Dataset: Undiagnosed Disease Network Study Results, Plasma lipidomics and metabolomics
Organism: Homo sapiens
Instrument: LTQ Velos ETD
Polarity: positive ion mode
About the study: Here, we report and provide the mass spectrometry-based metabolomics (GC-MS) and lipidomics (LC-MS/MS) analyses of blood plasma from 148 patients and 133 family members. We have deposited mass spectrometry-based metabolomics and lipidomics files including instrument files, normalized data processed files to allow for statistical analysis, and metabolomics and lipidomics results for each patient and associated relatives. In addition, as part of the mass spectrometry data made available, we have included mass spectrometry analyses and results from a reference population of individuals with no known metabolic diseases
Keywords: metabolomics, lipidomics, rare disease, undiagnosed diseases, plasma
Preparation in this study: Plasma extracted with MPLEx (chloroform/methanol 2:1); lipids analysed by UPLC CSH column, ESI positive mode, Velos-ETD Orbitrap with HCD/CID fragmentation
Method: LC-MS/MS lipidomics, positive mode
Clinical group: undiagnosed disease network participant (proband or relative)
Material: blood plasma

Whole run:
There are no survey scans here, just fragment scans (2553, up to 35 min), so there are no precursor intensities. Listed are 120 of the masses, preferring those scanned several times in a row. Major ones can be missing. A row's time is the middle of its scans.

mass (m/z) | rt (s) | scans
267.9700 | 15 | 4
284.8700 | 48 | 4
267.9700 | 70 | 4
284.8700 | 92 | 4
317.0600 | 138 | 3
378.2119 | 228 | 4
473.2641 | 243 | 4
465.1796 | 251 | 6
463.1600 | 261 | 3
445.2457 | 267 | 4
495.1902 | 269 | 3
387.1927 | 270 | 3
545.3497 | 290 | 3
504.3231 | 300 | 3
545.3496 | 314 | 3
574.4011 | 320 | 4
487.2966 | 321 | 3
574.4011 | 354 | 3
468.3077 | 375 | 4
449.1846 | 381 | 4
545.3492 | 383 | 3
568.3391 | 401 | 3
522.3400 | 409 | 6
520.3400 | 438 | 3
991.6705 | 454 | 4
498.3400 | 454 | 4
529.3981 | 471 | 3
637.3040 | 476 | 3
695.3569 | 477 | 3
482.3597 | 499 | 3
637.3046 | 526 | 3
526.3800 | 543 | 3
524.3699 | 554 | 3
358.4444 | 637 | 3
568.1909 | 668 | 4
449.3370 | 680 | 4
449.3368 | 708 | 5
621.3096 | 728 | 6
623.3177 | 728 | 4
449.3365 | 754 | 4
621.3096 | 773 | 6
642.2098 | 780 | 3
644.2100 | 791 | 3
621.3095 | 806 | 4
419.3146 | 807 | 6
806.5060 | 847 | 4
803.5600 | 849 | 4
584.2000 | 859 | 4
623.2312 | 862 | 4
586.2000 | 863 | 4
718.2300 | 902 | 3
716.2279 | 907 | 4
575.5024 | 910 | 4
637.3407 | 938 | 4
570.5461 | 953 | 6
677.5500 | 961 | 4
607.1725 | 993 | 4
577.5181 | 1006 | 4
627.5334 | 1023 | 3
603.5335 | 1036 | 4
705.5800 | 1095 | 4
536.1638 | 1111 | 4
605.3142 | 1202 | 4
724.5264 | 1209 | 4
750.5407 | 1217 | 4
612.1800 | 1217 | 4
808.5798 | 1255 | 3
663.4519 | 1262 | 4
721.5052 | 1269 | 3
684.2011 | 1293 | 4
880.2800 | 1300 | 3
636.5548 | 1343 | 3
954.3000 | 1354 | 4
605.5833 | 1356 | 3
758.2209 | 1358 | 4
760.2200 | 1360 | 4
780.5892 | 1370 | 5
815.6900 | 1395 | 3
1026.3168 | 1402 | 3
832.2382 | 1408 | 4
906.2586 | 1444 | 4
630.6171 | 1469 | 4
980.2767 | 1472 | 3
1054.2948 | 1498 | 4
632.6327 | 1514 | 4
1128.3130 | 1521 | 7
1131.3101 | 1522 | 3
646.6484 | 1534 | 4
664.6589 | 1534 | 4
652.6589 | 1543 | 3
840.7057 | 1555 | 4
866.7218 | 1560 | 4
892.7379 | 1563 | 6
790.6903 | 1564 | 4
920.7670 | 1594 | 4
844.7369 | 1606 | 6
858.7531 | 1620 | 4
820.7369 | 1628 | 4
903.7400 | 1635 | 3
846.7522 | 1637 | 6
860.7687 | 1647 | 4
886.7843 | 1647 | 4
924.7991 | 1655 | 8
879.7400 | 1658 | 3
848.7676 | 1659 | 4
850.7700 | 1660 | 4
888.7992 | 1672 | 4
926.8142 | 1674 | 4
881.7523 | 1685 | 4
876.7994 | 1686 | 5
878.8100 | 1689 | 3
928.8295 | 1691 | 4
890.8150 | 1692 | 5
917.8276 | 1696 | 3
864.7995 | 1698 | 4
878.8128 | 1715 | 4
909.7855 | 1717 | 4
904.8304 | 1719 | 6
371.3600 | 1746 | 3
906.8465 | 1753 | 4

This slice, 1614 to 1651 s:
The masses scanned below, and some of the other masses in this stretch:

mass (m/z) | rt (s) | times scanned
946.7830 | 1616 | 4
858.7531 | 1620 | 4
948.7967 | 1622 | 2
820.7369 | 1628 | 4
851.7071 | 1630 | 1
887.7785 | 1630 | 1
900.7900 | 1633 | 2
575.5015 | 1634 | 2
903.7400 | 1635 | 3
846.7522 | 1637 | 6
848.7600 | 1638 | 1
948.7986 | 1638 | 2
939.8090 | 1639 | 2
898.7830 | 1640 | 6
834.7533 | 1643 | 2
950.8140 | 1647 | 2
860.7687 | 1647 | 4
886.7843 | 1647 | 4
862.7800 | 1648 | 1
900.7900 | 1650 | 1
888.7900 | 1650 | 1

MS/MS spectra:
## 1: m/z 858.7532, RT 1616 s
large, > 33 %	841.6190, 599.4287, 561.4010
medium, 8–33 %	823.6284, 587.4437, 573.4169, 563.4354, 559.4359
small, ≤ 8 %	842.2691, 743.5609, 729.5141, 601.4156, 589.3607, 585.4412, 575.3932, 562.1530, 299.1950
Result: Best ion formula, uncertain: C54H100NO6+. A better scan would help confirm this. Some main peaks are unassigned, so the spectrum may be mixed.

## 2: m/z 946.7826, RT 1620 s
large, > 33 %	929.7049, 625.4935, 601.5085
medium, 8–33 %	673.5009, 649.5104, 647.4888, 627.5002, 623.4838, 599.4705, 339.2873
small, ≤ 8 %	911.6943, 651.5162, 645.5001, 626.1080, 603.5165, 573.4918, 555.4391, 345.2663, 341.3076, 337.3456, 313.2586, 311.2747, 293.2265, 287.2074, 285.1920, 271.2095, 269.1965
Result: The ion is C61H104NO6+. A better scan would help confirm this. Some main peaks are unassigned, so the spectrum may be mixed.

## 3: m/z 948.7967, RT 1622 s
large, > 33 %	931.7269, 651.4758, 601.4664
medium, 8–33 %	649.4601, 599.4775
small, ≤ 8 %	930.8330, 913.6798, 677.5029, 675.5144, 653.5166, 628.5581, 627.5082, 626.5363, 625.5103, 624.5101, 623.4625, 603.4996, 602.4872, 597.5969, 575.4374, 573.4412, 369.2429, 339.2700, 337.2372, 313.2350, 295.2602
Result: Best ion formula, uncertain: C61H106NO6+. Some main peaks are unassigned, so the spectrum may be mixed.

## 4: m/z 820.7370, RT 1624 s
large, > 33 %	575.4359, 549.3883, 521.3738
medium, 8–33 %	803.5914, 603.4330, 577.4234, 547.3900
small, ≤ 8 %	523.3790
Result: The ion is C51H98NO6+. A better scan would help confirm this. Some main peaks are unassigned, so the spectrum may be mixed.

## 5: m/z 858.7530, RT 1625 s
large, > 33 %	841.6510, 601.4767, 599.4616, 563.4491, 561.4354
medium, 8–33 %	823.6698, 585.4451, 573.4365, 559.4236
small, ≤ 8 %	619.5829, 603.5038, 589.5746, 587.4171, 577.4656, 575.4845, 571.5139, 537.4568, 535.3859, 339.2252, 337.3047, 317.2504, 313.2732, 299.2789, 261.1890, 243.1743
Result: Best ion formula, uncertain: C54H100NO6+.

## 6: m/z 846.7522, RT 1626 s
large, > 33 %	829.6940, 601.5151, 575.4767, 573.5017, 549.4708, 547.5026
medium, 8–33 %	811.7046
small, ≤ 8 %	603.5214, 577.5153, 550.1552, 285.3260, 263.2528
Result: The ion is C53H100NO6+. A better scan would help confirm this.

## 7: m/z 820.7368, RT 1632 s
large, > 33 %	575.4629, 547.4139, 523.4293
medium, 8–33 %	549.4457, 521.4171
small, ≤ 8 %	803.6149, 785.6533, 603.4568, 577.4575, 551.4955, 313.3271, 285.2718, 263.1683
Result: Best ion formula, uncertain: C51H98NO6+. A better scan would help confirm this. Some main peaks are unassigned, so the spectrum may be mixed.

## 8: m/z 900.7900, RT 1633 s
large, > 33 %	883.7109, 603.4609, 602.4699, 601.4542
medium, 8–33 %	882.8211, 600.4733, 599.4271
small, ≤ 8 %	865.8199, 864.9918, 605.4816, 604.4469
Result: The ion is C57H104NO6+. The selected precursor is its M+2 isotope peak.

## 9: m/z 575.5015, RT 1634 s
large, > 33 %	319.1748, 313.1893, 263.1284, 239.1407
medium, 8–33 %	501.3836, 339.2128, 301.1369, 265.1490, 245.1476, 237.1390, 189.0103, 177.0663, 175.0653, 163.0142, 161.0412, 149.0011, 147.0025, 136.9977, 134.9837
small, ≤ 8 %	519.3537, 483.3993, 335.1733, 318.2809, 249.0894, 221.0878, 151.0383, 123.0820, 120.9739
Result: The ion is C37H67O4+. A better scan would help confirm this. Some main peaks are unassigned, so the spectrum may be mixed.

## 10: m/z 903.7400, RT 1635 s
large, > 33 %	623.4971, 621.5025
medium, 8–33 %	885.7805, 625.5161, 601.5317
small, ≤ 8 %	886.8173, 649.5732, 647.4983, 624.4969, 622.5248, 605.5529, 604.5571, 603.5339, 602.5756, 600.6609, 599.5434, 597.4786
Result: The ion is C57H100NaO6+. A better scan would help confirm this.

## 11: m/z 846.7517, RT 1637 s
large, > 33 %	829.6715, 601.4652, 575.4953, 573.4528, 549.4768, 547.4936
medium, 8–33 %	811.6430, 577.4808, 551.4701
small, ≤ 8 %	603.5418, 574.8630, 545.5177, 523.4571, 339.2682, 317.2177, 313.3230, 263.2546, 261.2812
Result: Best ion formula, uncertain: C53H100NO6+. Some main peaks are unassigned, so the spectrum may be mixed.

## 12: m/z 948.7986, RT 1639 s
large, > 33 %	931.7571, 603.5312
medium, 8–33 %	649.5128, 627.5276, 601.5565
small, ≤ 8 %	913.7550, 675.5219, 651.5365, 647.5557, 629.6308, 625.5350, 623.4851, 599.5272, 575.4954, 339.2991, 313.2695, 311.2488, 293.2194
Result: Best ion formula, uncertain: C61H106NO6+. A better scan would help confirm this.

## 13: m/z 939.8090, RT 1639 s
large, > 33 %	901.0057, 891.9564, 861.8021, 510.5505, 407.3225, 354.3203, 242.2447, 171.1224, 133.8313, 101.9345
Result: Best ion formula, uncertain: C59H107N2O6+. Another ion of the same compound would help confirm this.

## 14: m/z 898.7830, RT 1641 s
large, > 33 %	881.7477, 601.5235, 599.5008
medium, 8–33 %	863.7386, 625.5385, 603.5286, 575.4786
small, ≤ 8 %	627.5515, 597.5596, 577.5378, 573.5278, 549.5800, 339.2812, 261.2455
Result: Best ion formula, uncertain: C57H104NO6+.

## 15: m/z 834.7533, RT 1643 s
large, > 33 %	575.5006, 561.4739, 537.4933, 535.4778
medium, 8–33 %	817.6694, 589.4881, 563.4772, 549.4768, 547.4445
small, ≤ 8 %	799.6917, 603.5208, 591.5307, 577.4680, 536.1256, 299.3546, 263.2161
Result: The ion is C52H100NO6+. A better scan would help confirm this.

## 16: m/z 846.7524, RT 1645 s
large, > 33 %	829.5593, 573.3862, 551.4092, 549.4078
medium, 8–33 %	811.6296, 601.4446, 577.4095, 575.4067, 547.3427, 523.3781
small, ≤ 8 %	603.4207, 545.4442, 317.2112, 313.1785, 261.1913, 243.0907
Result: Best ion formula, uncertain: C53H100NO6+. Some main peaks are unassigned, so the spectrum may be mixed.

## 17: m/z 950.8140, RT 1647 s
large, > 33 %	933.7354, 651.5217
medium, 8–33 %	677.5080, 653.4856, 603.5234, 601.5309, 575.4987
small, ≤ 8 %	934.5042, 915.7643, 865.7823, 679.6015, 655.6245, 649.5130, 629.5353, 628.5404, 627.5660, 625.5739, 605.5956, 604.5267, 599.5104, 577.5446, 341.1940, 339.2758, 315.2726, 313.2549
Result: Best ion formula, uncertain: C61H108NO6+. Some main peaks are unassigned, so the spectrum may be mixed.

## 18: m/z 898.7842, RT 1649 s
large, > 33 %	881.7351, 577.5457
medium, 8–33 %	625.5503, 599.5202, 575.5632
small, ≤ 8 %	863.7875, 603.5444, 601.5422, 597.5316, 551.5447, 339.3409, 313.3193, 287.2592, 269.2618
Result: Best ion formula, uncertain: C57H104NO6+.

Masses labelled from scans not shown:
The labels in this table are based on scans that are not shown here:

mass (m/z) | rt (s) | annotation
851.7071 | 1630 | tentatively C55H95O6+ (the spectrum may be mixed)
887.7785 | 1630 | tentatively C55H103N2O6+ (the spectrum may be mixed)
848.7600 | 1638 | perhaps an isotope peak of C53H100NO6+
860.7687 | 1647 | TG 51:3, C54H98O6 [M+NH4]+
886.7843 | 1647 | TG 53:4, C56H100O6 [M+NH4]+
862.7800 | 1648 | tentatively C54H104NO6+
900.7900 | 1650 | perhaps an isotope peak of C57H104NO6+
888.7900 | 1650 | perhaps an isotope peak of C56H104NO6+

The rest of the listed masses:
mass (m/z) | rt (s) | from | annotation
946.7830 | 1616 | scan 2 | probably C61H104NO6+ (the spectrum may be mixed)
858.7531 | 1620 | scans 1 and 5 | tentatively C54H100NO6+ (the spectrum may be mixed)
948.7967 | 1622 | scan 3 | tentatively C61H106NO6+ (the spectrum may be mixed)
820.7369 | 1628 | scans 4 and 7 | probably C51H98NO6+ (the spectrum may be mixed)
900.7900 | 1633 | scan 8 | perhaps an isotope peak of C57H104NO6+
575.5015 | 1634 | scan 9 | probably C37H67O4+ (the spectrum may be mixed)
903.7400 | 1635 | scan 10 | probably C57H100NaO6+
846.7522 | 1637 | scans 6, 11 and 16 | probably C53H100NO6+
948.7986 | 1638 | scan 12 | tentatively C61H106NO6+
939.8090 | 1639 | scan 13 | tentatively C59H107N2O6+
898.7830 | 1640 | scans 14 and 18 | tentatively C57H104NO6+
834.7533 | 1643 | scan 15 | probably C52H100NO6+
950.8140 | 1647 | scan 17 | tentatively C61H108NO6+ (the spectrum may be mixed)